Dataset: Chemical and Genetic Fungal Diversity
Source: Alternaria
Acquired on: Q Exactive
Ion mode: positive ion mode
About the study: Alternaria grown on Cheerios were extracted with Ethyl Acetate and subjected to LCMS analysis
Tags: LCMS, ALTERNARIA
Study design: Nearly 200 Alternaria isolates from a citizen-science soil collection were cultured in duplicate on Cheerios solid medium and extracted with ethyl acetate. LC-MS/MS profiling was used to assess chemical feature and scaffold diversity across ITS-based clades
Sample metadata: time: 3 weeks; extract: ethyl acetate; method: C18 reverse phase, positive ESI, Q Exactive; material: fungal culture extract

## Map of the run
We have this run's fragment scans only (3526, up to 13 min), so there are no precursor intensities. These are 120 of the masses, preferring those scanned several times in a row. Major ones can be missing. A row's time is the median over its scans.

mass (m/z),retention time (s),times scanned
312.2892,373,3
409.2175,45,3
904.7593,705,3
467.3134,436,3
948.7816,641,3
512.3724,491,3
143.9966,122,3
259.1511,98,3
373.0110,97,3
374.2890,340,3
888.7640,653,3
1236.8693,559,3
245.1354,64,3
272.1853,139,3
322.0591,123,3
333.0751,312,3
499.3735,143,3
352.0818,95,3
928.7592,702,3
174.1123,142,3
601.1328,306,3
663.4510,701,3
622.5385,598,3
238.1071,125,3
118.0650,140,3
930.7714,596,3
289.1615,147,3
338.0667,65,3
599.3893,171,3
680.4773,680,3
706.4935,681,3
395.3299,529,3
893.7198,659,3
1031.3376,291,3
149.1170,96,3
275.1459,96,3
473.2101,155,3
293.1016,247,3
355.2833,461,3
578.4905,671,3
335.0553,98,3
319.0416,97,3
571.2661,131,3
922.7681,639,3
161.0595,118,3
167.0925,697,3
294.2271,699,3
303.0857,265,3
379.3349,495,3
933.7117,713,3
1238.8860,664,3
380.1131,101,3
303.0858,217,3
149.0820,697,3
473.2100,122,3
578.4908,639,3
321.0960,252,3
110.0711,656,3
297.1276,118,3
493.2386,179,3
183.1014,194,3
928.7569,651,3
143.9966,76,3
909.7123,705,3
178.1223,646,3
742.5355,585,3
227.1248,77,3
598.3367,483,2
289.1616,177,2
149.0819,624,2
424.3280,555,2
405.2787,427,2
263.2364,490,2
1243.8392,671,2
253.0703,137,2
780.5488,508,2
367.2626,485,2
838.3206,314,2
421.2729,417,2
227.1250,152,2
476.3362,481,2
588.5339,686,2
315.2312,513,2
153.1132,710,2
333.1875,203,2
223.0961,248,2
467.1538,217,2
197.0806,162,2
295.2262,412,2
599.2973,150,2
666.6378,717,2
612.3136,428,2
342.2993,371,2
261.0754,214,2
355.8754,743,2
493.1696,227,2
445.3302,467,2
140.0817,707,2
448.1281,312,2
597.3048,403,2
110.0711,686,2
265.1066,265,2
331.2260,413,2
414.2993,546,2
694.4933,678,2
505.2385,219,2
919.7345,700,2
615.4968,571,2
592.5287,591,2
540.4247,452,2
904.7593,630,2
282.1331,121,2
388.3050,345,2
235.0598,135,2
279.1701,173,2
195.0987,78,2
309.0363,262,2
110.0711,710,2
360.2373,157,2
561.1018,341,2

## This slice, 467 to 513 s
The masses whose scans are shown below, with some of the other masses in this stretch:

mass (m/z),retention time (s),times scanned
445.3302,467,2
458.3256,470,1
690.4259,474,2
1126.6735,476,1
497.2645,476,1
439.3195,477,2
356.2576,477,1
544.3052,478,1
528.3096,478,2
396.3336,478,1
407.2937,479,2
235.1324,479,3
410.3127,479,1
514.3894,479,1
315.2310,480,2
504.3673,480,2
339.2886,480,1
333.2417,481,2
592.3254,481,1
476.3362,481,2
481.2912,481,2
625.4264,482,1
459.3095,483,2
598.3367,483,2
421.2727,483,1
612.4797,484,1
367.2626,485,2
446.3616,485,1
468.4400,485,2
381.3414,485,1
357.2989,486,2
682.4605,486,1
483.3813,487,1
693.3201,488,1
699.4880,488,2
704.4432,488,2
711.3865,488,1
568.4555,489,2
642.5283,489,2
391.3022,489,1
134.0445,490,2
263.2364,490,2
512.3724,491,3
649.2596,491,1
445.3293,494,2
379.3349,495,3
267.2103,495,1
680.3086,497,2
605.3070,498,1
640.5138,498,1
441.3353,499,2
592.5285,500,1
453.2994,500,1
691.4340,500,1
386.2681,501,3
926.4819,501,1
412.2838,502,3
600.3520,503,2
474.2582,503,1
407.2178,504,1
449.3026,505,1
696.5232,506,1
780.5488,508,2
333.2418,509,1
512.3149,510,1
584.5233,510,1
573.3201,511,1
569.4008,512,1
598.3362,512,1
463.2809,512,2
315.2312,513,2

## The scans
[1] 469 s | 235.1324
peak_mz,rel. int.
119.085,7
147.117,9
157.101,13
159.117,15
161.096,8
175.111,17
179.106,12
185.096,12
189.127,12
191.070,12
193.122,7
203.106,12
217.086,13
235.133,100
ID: Ion formula C14H19O3+; adduct and structure open. (p = 1.00) Class: Pyrans.

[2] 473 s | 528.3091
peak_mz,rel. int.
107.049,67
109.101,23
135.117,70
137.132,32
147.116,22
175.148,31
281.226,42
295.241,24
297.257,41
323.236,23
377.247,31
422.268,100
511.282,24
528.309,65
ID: Likely formula C34H41NO4 ([M+H]+, ion C34H42NO4+). (p = 0.88).
Structure candidates for C34H41NO4 [M+H]+, most likely first: Phomapyrrolidone B, CC1=CC2(C)C(=C(C)C3C4CC(C)CC(C)C4C4Oc5ccc(cc5)CC5C(O)=NC(=O)C5C(=O)C2C43)C1C, p=0.17; CC1=CC2(C)C(=C(C)C3C4CC(C)CC(C)C4C4Oc5ccc(cc5)CC5(O)C=C(C(=O)C2C43)C(O)=N5)C1C, p=0.11; C=CC(C)=CC1(C)C=C(C)C2C3CC(C)CC(C)C3C3Oc4ccc(cc4)CC4C(=O)NC(=O)C4C(=O)C1C32, p=0.04; something else, p=0.68

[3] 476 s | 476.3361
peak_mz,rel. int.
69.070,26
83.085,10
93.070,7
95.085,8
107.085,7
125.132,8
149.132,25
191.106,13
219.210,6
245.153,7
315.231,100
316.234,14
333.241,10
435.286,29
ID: [M+NH4]+ of C28H42O5; a weak lead is Chaxine B, CC(C)C(C)C=CC(C)C1CCC2C(=CC(=O)OC3(C)CCC(O)CC3=O)C(=O)CCC21C or something close to it. (p = 0.51). Class: Prenol lipids.
Structure candidates for C28H42O5 [M+NH4]+, most likely first: Chaxine B, CC(C)C(C)C=CC(C)C1CCC2C(=CC(=O)OC3(C)CCC(O)CC3=O)C(=O)CCC21C, p=0.41; CC(C)C(C)C=CC(C)C1CCC2C(=CC(=O)OC3CCC(C)(O)C(=O)C3)C(=O)CCC21C, p=0.06; something else, p=0.53

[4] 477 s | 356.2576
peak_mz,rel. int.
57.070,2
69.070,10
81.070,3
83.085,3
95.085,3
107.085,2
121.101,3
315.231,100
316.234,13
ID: Ion formula C23H34NO2+; adduct and structure open. This ion alone may not settle the call. (p = 0.96)

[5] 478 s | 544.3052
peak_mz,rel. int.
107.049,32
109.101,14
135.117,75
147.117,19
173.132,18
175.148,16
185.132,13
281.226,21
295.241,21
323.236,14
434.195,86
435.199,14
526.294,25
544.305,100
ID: [M+H]+ of C34H41NO5; a weak lead is Phomapyrrolidone C, CC1=CC2(C)C(=C(C)C3C4CC(C)CC(C)C4C4Oc5ccc(cc5)CC5(O)N=C(O)C6(OC56)C(=O)C2C43)C1C or something close to it. (p = 0.50).
Structure candidates for C34H41NO5 [M+H]+, most likely first: Phomapyrrolidone C, CC1=CC2(C)C(=C(C)C3C4CC(C)CC(C)C4C4Oc5ccc(cc5)CC5(O)N=C(O)C6(OC56)C(=O)C2C43)C1C, p=0.26; something else, p=0.74

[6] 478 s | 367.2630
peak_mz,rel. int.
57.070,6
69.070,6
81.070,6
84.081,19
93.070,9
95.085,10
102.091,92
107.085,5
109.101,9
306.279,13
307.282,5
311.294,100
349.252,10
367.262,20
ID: Fragments with one fitting formula: 109.101 C8H13+, 102.091 C5H12NO+, 95.085 C7H11+, 93.070 C7H9+, 84.081 C5H10N+.

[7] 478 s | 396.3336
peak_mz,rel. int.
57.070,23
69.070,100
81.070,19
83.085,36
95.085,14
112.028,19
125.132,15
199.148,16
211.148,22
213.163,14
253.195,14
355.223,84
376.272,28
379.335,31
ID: Fragments with one fitting formula: 125.132 C9H17+, 83.085 C6H11+, 81.070 C6H9+, 69.070 C5H9+, 57.070 C4H9+.

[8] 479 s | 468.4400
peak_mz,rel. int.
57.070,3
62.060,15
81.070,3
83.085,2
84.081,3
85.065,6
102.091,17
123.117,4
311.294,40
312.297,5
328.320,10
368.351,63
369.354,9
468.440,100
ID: [M+H]+ of C29H57NO3; probably CCCCCCCCCCCCCCCCCC(=O)OCCN1C(C)(C)CC(O)CC1(C)C or a near isomer. (p = 0.71) Class: Fatty Acyls.

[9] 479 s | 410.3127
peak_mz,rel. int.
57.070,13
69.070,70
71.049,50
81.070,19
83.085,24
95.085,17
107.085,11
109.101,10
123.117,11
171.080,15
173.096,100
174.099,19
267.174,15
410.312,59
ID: Best ion formula, uncertain: C28H41O2+. What was isolated is the M+1 isotope of that ion. (p = 0.58)

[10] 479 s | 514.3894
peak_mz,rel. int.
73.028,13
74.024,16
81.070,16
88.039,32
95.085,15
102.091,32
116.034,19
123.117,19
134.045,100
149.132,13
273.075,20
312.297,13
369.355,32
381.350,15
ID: Likely formula C32H51NO4 ([M+H]+, ion C32H52NO4+). A better scan would help confirm this. (p = 0.81)

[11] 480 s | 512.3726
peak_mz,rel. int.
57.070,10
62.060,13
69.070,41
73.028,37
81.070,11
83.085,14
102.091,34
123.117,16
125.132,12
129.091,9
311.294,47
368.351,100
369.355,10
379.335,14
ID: Best ion formula, uncertain: C32H50NO4+. A better scan would help confirm this. (p = 0.65)

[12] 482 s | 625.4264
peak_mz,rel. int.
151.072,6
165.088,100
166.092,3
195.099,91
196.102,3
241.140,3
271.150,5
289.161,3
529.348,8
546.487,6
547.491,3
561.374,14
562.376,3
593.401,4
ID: Best ion formula, uncertain: C31H57N6O7+. This ion alone may not settle the call. (p = 0.70)

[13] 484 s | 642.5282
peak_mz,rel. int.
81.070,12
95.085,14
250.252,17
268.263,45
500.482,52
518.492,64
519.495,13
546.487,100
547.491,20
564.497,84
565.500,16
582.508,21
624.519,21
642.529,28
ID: Best ion formula, uncertain: C37H72NO7+. (p = 0.81)

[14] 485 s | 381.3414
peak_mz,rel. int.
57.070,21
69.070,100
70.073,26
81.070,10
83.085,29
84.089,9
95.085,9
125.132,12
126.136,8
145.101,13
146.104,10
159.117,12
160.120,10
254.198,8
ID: Best ion formula, uncertain: C28H43+. What was isolated is the M+2 isotope of that ion. (p = 0.57)

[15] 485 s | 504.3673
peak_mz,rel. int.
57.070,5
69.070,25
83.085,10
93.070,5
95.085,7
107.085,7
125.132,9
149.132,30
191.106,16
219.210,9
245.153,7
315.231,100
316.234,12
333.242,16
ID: Likely formula C30H46O5 ([M+NH4]+, ion C30H50NO5+). (p = 0.89)

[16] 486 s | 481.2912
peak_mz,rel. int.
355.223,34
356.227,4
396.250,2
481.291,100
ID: Elutes with scan 3, and the two masses fit one molecule, C28H42O5, as [M+NH4]+ there and [M+Na]+ here. So this ion is probably C28H42NaO5+.

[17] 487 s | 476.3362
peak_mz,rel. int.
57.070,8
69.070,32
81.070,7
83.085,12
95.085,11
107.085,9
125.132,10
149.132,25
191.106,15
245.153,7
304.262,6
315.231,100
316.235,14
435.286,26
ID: [M+NH4]+ of C28H42O5; a weak lead is Chaxine B, CC(C)C(C)C=CC(C)C1CCC2C(=CC(=O)OC3(C)CCC(O)CC3=O)C(=O)CCC21C or something close to it. (p = 0.51). Class: Prenol lipids.
Structure candidates for C28H42O5 [M+NH4]+, most likely first: Chaxine B, CC(C)C(C)C=CC(C)C1CCC2C(=CC(=O)OC3(C)CCC(O)CC3=O)C(=O)CCC21C, p=0.41; CC(C)C(C)C=CC(C)C1CCC2C(=CC(=O)OC3CCC(C)(O)C(=O)C3)C(=O)CCC21C, p=0.06; something else, p=0.53

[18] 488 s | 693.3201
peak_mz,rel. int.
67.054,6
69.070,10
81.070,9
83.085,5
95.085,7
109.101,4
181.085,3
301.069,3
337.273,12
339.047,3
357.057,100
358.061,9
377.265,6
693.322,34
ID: Fragments with one fitting formula: 95.085 C7H11+, 81.070 C6H9+, 69.070 C5H9+, 67.054 C5H7+.

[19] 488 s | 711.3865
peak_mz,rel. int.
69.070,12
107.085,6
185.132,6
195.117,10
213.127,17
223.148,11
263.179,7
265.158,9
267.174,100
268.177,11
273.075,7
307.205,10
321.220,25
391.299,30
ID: Fragments with one fitting formula: 107.085 C8H11+, 69.070 C5H9+.

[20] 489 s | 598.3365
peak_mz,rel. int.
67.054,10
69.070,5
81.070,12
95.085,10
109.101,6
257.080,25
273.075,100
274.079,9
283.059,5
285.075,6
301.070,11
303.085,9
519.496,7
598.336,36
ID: Best ion formula, uncertain: C34H48NO8+. (p = 0.63)

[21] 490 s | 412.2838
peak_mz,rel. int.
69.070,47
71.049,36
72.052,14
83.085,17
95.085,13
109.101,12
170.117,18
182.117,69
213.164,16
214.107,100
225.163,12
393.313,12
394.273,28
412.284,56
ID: Best ion formula, uncertain: C26H38NO3+. (p = 0.90)

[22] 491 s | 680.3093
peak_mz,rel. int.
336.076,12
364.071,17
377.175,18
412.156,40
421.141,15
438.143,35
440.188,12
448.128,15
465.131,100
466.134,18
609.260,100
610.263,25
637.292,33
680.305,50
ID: No confident match or formula.

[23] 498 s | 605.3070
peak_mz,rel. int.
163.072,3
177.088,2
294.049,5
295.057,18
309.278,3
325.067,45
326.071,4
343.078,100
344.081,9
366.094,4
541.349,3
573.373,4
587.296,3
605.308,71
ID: Likely formula C34H46O8 ([M+Na]+, ion C34H46NaO8+). (p = 0.99). Class: Benzene and substituted derivatives.
Structure candidates for C34H46O8 [M+Na]+, most likely first: CCCCCC=CCC=CCCCCCCCC(=O)OCc1cc(OC)cc(O)c1Oc1cc(C)cc(O)c1C(=O)O (in silico), p=0.14; something else, p=0.86

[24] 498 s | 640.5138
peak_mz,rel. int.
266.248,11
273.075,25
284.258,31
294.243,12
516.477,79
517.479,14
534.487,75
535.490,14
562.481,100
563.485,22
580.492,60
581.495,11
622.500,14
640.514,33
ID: Likely formula C37H69NO7 ([M+H]+, ion C37H70NO7+). (p = 0.75)

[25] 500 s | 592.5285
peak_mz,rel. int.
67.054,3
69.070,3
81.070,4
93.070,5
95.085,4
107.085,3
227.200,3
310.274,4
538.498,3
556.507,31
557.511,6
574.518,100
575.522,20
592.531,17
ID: Likely formula C37H69NO4 ([M+H]+, ion C37H70NO4+). (p = 0.83)

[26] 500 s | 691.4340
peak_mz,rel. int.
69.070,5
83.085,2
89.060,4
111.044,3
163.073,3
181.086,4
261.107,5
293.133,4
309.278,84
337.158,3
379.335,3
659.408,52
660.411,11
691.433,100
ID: Losses from the precursor: CH4O to 659.408. Fragments with one fitting formula: 89.060 C4H9O2+, 69.070 C5H9+.

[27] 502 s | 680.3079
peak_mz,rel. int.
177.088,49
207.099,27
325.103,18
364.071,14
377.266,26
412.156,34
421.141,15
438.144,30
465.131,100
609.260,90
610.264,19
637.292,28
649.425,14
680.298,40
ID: Unassigned.

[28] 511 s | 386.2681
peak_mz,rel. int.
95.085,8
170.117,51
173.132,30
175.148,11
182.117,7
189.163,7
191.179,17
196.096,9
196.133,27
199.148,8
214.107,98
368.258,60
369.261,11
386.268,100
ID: Likely formula C24H35NO3 ([M+H]+, ion C24H36NO3+). (p = 0.92)

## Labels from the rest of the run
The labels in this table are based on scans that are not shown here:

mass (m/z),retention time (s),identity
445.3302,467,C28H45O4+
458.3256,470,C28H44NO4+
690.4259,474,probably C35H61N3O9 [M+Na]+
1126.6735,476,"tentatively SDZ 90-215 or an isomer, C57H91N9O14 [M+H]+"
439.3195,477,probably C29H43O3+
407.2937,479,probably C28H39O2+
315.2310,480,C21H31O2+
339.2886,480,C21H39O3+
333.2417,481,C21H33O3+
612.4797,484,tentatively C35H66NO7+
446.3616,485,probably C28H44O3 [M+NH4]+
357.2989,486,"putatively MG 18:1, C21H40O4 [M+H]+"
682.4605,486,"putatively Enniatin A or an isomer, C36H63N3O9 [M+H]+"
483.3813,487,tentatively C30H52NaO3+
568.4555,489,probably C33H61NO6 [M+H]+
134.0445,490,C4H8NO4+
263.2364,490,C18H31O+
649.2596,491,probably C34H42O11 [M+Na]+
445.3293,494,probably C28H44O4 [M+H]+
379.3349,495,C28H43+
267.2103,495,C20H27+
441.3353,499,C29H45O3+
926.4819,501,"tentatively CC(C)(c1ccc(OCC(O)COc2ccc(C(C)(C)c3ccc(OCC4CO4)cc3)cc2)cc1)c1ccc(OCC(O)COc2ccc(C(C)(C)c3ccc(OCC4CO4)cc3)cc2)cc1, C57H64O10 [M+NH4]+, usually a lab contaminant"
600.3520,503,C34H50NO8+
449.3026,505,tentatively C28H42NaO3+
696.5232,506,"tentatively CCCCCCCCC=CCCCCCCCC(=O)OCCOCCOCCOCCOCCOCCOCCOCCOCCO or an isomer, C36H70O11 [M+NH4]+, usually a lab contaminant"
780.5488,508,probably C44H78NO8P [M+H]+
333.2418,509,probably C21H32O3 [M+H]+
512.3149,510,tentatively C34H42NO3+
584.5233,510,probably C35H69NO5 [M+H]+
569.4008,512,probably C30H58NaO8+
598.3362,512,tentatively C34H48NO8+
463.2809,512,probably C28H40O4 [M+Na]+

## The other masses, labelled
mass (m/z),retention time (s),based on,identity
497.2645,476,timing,probably [M+K]+ of the molecule that gives 476.3362 (tentatively Chaxine B or an isomer)
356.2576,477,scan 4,probably C23H34NO2+
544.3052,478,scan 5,"tentatively Phomapyrrolidone C or an isomer, C34H41NO5 [M+H]+"
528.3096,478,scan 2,probably C34H41NO4 [M+H]+
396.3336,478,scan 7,unknown
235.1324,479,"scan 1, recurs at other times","C14H19O3+ (perhaps background, or a peak's tail)"
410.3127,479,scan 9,perhaps an isotope peak of C28H41O2+
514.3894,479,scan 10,probably C32H51NO4 [M+H]+
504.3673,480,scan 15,probably C30H46O5 [M+NH4]+
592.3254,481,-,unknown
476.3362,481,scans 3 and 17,"tentatively Chaxine B or an isomer, C28H42O5 [M+NH4]+"
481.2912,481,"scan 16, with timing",probably [M+Na]+ of the molecule that gives 476.3362 (tentatively Chaxine B or an isomer)
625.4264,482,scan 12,tentatively C31H57N6O7+
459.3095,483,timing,probably [M+H]+ of the molecule that gives 476.3362 (tentatively Chaxine B or an isomer)
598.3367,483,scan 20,tentatively C34H48NO8+
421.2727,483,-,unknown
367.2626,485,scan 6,unknown
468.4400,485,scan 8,"likely CCCCCCCCCCCCCCCCCC(=O)OCCN1C(C)(C)CC(O)CC1(C)C or an isomer, C29H57NO3 [M+H]+, usually a lab contaminant"
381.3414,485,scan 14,perhaps an isotope peak of C28H43+
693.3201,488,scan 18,unknown
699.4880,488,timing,probably [M+NH4]+ of the molecule that gives 682.4605 (putatively Enniatin A or an isomer)
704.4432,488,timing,probably [M+Na]+ of the molecule that gives 682.4605 (putatively Enniatin A or an isomer)
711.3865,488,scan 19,unknown
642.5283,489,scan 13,tentatively C37H72NO7+
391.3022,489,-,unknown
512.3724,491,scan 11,tentatively C32H50NO4+
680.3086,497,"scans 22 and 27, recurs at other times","unknown (perhaps background, or a peak's tail)"
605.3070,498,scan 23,probably C34H46O8 [M+Na]+
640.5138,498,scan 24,probably C37H69NO7 [M+H]+
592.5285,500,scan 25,probably C37H69NO4 [M+H]+
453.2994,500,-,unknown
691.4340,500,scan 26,unknown
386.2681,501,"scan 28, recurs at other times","probably C24H35NO3 [M+H]+ (perhaps background, or a peak's tail)"
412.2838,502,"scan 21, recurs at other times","tentatively C26H38NO3+ (perhaps background, or a peak's tail)"
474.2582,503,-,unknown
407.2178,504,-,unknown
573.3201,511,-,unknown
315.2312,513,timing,probably [M+H-H2O]+ of the molecule that gives 333.2418 (C21H32O3)

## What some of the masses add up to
- At 481 s, 4 masses probably come from one molecule, tentatively Chaxine B or an isomer (C28H42O5): 476.3362 [M+NH4]+, 459.3095 [M+H]+, 481.2912 [M+Na]+ and 497.2645 [M+K]+.
- At 486 s, 3 masses probably come from one molecule, putatively Enniatin A or an isomer (C36H63N3O9): 682.4605 [M+H]+, 704.4432 [M+Na]+ and 699.4880 [M+NH4]+.
- At 509 s, 2 masses probably come from one molecule, C21H32O3: 333.2418 [M+H]+ and 315.2312 [M+H-H2O]+.